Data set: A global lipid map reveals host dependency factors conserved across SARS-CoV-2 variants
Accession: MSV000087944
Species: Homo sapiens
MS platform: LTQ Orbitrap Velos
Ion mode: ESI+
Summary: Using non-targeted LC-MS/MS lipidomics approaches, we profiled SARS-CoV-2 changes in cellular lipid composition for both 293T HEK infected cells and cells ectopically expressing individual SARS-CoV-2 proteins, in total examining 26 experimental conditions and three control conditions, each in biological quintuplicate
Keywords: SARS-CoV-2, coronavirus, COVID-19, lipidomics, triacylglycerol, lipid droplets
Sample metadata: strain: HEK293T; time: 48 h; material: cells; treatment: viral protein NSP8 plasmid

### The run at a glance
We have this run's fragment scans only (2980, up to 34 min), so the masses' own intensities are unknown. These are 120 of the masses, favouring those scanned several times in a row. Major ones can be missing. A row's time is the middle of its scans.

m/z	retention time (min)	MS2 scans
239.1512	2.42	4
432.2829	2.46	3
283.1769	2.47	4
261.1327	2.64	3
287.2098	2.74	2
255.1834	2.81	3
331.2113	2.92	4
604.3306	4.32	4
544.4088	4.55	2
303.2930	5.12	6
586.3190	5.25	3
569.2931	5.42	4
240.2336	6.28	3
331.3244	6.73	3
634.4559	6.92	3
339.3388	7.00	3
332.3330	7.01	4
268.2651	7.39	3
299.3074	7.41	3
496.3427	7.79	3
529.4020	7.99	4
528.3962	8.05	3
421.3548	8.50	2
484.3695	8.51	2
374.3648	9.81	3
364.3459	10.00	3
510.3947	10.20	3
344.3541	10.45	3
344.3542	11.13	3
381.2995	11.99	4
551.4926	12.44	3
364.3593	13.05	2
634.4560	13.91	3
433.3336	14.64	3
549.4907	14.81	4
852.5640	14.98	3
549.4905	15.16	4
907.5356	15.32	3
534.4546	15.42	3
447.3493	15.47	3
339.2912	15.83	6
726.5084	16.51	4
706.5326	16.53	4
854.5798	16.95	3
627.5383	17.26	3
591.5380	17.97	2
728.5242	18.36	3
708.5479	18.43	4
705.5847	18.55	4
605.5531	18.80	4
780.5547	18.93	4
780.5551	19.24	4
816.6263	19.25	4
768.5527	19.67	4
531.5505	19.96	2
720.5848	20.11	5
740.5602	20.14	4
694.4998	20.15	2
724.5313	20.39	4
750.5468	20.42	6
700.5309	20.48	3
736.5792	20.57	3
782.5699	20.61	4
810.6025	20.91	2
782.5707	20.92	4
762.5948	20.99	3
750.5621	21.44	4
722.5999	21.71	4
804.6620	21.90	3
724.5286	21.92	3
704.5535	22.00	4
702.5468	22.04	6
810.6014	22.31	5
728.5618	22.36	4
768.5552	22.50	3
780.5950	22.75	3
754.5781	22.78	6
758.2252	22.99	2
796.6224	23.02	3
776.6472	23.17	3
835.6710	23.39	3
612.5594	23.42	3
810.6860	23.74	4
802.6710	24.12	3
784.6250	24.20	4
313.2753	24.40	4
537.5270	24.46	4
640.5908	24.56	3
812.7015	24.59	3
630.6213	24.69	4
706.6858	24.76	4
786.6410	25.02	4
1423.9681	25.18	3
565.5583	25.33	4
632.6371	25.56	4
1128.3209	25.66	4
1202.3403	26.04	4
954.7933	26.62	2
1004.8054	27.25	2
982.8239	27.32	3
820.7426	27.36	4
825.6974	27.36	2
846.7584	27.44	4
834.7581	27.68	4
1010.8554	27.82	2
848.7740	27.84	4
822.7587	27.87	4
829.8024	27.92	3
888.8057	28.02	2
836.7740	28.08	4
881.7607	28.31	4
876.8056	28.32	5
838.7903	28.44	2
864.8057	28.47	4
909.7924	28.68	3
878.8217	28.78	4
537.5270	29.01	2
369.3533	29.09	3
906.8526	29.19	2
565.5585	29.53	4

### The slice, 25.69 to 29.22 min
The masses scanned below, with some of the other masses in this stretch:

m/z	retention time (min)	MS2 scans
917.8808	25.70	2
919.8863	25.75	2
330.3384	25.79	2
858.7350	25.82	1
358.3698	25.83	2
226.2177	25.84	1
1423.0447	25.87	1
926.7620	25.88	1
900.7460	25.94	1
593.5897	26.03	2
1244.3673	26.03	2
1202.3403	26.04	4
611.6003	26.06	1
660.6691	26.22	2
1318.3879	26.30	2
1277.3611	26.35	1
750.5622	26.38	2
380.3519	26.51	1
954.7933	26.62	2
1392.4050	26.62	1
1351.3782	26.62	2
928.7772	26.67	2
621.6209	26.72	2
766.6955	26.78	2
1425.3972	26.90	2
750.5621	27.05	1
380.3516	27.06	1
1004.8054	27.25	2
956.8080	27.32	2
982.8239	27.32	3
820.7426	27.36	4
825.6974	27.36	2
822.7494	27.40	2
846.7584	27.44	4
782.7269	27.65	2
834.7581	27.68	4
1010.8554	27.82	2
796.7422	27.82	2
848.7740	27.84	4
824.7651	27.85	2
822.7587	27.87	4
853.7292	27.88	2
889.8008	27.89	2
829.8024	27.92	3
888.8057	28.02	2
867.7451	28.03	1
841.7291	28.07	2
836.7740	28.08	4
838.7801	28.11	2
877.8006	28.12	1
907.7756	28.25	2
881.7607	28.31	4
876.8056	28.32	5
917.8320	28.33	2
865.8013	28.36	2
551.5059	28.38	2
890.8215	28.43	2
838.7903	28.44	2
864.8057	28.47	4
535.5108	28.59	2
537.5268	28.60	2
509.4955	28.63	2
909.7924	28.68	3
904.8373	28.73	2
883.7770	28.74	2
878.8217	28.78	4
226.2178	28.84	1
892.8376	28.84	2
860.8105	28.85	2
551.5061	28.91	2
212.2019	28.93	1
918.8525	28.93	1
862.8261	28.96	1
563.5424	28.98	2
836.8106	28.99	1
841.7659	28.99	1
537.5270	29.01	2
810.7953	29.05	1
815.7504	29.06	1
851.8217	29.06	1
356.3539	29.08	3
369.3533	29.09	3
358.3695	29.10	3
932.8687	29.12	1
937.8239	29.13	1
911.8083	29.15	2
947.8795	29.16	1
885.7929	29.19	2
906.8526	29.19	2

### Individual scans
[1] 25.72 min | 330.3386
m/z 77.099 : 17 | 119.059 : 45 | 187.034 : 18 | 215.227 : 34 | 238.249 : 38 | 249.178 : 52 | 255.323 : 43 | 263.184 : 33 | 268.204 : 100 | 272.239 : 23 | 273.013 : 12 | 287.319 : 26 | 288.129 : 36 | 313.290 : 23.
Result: Tentative composition C20H44NO2+. Some main peaks are unassigned, so the spectrum may be mixed.

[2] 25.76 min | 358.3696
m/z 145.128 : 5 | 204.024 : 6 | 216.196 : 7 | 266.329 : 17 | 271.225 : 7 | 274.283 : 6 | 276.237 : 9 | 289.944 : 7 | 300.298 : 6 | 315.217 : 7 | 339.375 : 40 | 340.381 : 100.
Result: The ion is C22H48NO2+.

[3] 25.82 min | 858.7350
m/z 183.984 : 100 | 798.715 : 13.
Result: Tentative composition C50H101NO7P+. This scan alone may not settle the call. Some main peaks are unassigned, so the spectrum may be mixed.

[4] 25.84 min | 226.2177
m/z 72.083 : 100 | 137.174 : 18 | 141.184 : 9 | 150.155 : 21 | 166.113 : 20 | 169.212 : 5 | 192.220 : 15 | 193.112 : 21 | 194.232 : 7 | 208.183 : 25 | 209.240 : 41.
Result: Tentative composition C14H28NO+. This scan alone may not settle the call. Some main peaks are unassigned, so the spectrum may be mixed.

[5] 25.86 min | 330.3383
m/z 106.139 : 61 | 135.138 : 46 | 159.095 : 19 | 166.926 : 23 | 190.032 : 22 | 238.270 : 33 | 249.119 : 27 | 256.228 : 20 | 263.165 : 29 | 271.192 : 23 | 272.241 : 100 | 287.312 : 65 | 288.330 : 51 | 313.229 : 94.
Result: Tentative composition C20H44NO2+. Some main peaks are unassigned, so the spectrum may be mixed.

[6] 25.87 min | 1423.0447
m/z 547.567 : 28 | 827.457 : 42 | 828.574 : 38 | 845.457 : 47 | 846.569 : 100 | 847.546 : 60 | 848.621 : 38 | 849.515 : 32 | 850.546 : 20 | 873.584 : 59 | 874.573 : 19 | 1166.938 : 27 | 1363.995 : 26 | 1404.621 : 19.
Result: Tentative composition C77H150NO17P2+. Some main peaks are unassigned, so the spectrum may be mixed.

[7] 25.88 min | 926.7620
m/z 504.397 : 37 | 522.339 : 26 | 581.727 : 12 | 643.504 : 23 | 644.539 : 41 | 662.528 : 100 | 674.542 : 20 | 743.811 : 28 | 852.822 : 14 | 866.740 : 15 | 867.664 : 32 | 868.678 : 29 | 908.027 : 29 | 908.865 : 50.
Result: Tentative composition C54H105NO8P+. Another ion of the same compound would help confirm this.

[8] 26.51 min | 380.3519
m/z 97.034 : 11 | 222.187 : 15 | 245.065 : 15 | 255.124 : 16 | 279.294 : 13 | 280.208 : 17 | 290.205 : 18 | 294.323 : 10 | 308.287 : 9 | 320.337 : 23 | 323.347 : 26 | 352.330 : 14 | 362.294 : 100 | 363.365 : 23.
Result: Tentative composition C22H47NNaO2+. Another ion of the same compound would help confirm this. Some main peaks are unassigned, so the spectrum may be mixed.

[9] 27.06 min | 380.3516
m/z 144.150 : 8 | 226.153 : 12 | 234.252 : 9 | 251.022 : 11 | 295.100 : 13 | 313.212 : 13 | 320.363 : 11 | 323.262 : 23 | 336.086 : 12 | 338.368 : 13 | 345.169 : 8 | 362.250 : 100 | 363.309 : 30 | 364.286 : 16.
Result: The ion is C22H47NNaO2+. Another ion of the same compound would help confirm this. Some main peaks are unassigned, so the spectrum may be mixed.

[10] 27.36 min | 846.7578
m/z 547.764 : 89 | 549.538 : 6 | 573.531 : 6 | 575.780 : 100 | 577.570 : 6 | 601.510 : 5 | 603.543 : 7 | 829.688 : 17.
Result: Tentative composition C53H100NO6+. This scan alone may not settle the call. Some main peaks are unassigned, so the spectrum may be mixed.

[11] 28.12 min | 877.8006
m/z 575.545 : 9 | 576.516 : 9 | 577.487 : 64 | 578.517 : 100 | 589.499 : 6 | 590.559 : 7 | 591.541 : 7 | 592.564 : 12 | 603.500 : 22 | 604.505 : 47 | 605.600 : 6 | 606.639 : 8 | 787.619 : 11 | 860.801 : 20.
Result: The ion is C54H105N2O6+. Another ion of the same compound would help confirm this.
Peak formulas, by exact mass:
- 575.545: C38H71O3+
- 577.487: C36H65O5+
- 578.517: C36H68NO4+
- 605.600: C39H77N2O2+
- 860.801: C54H104N2O5+•

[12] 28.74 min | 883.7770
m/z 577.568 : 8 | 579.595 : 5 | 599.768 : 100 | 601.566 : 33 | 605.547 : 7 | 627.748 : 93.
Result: The ion is C55H104NaO6+. This scan alone may not settle the call.

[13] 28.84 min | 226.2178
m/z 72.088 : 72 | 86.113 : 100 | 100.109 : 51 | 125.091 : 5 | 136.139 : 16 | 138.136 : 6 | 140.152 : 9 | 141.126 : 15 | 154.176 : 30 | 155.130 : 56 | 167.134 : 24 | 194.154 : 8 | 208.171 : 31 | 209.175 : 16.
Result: Tentative composition C14H28NO+. This scan alone may not settle the call. Some main peaks are unassigned, so the spectrum may be mixed.

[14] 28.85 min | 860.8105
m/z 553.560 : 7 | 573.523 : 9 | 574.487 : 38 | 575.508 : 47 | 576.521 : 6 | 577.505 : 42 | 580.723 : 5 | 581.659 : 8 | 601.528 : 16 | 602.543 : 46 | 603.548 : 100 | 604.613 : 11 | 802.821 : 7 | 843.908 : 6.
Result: Tentative composition C55H106NO5+.

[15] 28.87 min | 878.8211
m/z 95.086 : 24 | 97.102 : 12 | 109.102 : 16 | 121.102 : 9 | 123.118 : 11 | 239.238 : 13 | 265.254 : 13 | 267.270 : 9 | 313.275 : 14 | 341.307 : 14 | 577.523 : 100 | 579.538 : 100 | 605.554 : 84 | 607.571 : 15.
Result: triacylglycerol; TG 52:1; C55H104O6; [M+NH4]+.
Peak formulas, by exact mass:
- 95.086: C7H11+
- 97.102: C7H13+
- 109.102: C8H13+
- 121.102: C9H13+
- 123.118: C9H15+
- 239.238: C16H31O+
- 265.254: C18H33O+
- 267.270: C18H35O+
- 313.275: C19H37O3+
- 341.307: C21H41O3+
- 577.523: C37H69O4+
- 579.538: C37H71O4+
- 605.554: C39H73O4+
- 607.571: C39H75O4+

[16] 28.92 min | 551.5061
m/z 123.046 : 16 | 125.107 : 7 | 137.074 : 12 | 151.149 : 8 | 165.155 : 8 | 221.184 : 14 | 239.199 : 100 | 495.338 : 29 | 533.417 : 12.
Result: The ion is C35H67O4+. This scan alone may not settle the call.

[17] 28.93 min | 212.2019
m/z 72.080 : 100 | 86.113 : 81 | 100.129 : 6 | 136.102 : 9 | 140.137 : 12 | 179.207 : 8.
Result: Tentative composition C13H26NO+. This scan alone may not settle the call.
Peak formulas, by exact mass:
- 72.080: C4H10N+

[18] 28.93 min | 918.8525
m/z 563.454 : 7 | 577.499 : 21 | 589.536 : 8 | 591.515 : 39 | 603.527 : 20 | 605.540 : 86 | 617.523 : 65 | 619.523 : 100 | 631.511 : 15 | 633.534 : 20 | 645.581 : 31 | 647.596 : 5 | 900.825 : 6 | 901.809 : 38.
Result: The ion is C58H112NO6+.

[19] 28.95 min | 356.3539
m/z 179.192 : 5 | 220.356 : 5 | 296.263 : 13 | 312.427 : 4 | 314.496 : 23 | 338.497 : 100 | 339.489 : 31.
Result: The ion is C22H46NO2+. This scan alone may not settle the call. Some main peaks are unassigned, so the spectrum may be mixed.

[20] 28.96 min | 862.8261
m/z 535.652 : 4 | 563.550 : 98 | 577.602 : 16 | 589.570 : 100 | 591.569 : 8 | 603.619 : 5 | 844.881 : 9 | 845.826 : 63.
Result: Tentative composition C55H108NO5+.

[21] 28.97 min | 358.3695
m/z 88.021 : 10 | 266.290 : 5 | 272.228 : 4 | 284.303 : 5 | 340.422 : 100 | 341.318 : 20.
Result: Tentative composition C22H48NO2+.

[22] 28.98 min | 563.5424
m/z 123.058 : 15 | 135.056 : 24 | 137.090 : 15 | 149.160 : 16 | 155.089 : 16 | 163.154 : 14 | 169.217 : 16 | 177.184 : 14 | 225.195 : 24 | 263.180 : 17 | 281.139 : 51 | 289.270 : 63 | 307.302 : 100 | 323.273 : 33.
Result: Tentative composition C37H71O3+. Some main peaks are unassigned, so the spectrum may be mixed.

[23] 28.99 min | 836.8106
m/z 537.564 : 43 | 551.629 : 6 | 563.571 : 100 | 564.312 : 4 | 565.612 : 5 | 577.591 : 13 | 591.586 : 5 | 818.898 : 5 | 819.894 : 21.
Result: The ion is C53H106NO5+. This scan alone may not settle the call.

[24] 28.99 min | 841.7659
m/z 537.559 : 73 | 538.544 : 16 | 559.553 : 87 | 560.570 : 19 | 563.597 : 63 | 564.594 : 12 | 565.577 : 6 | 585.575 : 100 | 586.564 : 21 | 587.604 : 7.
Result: Tentative composition C53H102NaO5+. Another ion of the same compound would help confirm this.

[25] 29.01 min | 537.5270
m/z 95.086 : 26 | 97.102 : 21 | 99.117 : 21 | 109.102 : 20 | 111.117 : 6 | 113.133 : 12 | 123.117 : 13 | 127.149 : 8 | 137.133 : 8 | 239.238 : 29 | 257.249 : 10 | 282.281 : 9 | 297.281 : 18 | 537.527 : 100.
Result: Candidate ion formulas, none certain: C35H69O3+, score 0.89. If right, neutral C35H68O3, [M+H]+. Under C35H69O3+: assigned ions: 297.281 C19H37O2+, 257.249 C16H33O2+, 239.238 C16H31O+, 137.133 C10H17+, 127.149 C9H19+, 123.117 C9H15+, 113.133 C8H17+, 111.117 C8H15+, 109.102 C8H13+, 99.117 C7H15+, 97.102 C7H13+, 95.086 C7H11+.

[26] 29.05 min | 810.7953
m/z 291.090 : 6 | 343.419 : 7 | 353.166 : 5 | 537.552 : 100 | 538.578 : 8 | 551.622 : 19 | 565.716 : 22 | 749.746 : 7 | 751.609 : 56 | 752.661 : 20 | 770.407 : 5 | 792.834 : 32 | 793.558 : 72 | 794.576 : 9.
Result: Tentative composition C51H104NO5+. Some main peaks are unassigned, so the spectrum may be mixed.

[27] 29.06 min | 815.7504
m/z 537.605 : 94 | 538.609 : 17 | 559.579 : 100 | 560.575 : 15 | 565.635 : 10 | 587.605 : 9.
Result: Tentative composition C51H100NaO5+. Another ion of the same compound would help confirm this.

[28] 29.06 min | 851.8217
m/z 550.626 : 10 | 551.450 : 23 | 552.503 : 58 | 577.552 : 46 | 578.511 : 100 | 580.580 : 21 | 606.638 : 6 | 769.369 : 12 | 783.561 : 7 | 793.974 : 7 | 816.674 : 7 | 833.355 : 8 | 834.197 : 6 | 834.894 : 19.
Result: Tentative composition C53H107N2O5+. This scan alone may not settle the call.

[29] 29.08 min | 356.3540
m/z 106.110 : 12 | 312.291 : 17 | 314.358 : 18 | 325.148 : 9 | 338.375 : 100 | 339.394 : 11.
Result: The ion is C22H46NO2+. Some main peaks are unassigned, so the spectrum may be mixed.

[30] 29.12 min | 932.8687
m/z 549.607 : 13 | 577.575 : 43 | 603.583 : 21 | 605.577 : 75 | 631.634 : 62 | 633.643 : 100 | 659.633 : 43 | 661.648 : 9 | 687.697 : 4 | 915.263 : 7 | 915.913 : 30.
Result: Tentative composition C59H114NO6+. This scan alone may not settle the call.

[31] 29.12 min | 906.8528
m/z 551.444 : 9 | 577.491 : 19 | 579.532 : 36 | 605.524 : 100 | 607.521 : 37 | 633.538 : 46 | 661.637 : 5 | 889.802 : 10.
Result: Tentative composition C57H112NO6+. Some main peaks are unassigned, so the spectrum may be mixed.

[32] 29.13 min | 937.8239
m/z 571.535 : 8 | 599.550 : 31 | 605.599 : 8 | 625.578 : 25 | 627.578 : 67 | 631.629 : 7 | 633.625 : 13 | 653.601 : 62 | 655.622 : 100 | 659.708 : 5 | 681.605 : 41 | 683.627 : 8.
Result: The ion is C59H110NaO6+. This scan alone may not settle the call.

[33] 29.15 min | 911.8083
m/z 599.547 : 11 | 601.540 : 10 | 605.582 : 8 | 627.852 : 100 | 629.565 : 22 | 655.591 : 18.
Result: The ion is C57H108NaO6+. This scan alone may not settle the call.

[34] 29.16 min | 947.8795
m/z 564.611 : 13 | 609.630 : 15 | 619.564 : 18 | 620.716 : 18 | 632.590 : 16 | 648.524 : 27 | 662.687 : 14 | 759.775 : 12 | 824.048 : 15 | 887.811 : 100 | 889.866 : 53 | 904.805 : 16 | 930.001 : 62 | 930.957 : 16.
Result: Tentative composition C59H115N2O6+. Another ion of the same compound would help confirm this.

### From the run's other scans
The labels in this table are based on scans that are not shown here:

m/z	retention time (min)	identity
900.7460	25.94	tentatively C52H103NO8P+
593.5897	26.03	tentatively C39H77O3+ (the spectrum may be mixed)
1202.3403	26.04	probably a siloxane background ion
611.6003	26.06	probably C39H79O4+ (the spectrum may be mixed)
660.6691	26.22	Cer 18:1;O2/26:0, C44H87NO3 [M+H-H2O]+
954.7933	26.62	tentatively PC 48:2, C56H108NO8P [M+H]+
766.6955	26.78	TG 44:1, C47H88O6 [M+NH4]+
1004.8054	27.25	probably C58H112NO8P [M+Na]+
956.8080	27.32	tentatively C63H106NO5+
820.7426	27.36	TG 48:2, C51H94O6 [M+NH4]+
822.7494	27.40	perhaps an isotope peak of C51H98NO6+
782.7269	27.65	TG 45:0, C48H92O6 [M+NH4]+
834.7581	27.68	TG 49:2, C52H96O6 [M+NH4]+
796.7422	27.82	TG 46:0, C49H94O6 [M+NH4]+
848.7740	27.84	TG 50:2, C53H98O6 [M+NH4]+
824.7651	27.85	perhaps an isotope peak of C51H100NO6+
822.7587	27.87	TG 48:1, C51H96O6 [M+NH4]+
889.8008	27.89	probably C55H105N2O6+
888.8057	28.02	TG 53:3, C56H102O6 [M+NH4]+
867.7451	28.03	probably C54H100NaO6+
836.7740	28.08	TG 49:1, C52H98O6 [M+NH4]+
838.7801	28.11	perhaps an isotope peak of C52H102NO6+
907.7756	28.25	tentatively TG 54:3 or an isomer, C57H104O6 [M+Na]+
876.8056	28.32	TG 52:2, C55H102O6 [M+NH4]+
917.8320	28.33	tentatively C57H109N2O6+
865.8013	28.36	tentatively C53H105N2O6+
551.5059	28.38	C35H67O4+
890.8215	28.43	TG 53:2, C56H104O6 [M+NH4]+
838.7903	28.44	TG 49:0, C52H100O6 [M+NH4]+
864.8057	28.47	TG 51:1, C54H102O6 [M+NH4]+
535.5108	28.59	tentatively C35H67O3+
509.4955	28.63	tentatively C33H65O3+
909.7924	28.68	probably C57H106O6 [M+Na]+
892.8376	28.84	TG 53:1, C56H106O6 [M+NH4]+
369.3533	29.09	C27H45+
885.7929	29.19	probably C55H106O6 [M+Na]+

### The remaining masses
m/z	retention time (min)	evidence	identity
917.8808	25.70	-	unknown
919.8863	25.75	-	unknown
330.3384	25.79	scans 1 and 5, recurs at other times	tentatively C20H44NO2+ (the spectrum may be mixed) (perhaps background, or a peak's tail)
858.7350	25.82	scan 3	tentatively C50H101NO7P+ (the spectrum may be mixed)
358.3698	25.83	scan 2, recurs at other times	probably C22H48NO2+ (perhaps background, or a peak's tail)
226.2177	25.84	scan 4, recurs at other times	tentatively C14H28NO+ (the spectrum may be mixed) (perhaps background, or a peak's tail)
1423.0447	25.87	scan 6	tentatively C77H150NO17P2+ (the spectrum may be mixed)
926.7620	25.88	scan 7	tentatively C54H105NO8P+
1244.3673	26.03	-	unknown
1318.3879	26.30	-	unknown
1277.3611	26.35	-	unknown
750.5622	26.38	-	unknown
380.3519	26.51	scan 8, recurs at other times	tentatively C22H47NNaO2+ (the spectrum may be mixed) (perhaps background, or a peak's tail)
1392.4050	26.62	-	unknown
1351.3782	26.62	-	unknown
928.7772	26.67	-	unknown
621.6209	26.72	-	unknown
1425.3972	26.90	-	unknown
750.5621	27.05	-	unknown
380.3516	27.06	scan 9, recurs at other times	probably C22H47NNaO2+ (the spectrum may be mixed) (perhaps background, or a peak's tail)
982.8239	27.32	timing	probably [M+H]+ of the molecule that gives 1004.8054 (C58H112NO8P)
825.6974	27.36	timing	probably [M+Na]+ of the molecule that gives 820.7426 (TG 48:2)
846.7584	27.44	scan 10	tentatively C53H100NO6+ (the spectrum may be mixed)
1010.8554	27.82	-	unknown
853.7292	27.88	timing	probably [M+Na]+ of the molecule that gives 848.7740 (TG 50:2)
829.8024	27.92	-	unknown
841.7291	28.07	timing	probably [M+Na]+ of the molecule that gives 836.7740 (TG 49:1)
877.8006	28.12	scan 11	probably C54H105N2O6+
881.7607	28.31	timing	probably [M+Na]+ of the molecule that gives 876.8056 (TG 52:2)
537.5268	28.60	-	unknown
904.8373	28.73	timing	probably [M+NH4]+ of the molecule that gives 909.7924 (C57H106O6)
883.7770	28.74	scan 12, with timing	probably [M+Na]+ of the molecule that gives 878.8217 (TG 52:1)
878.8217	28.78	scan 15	TG 52:1, C55H104O6 [M+NH4]+
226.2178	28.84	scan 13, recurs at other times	tentatively C14H28NO+ (the spectrum may be mixed) (perhaps background, or a peak's tail)
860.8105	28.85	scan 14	tentatively C55H106NO5+
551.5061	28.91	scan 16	probably C35H67O4+
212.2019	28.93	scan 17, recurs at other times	tentatively C13H26NO+ (perhaps background, or a peak's tail)
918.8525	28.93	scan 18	probably C58H112NO6+
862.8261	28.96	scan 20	tentatively C55H108NO5+
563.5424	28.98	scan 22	tentatively C37H71O3+ (the spectrum may be mixed)
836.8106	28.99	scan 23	probably C53H106NO5+
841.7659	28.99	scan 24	tentatively C53H102NaO5+
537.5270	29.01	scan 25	unknown
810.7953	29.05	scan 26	tentatively C51H104NO5+ (the spectrum may be mixed)
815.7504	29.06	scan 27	tentatively C51H100NaO5+
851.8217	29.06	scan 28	tentatively C53H107N2O5+
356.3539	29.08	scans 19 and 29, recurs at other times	probably C22H46NO2+ (the spectrum may be mixed) (perhaps background, or a peak's tail)
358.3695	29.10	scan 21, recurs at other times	tentatively C22H48NO2+ (perhaps background, or a peak's tail)
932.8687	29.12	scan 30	tentatively C59H114NO6+
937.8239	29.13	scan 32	probably C59H110NaO6+
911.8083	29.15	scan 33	probably C57H108NaO6+
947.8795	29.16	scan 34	tentatively C59H115N2O6+
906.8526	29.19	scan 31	tentatively C57H112NO6+ (the spectrum may be mixed)

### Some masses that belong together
- At 27.25 min, 2 masses probably come from one molecule, C58H112NO8P: 1004.8054 [M+Na]+ and 982.8239 [M+H]+.
- At 27.36 min, 2 masses probably come from one molecule, TG 48:2 (C51H94O6): 820.7426 [M+NH4]+ and 825.6974 [M+Na]+.
- At 27.84 min, 2 masses probably come from one molecule, TG 50:2 (C53H98O6): 848.7740 [M+NH4]+ and 853.7292 [M+Na]+.
- At 28.08 min, 2 masses probably come from one molecule, TG 49:1 (C52H98O6): 836.7740 [M+NH4]+ and 841.7291 [M+Na]+.
- At 28.32 min, 2 masses probably come from one molecule, TG 52:2 (C55H102O6): 876.8056 [M+NH4]+ and 881.7607 [M+Na]+.
- At 28.68 min, 2 masses probably come from one molecule, C57H106O6: 909.7924 [M+Na]+ and 904.8373 [M+NH4]+.
- At 28.78 min, 2 masses probably come from one molecule, TG 52:1 (C55H104O6): 878.8217 [M+NH4]+ and 883.7770 [M+Na]+.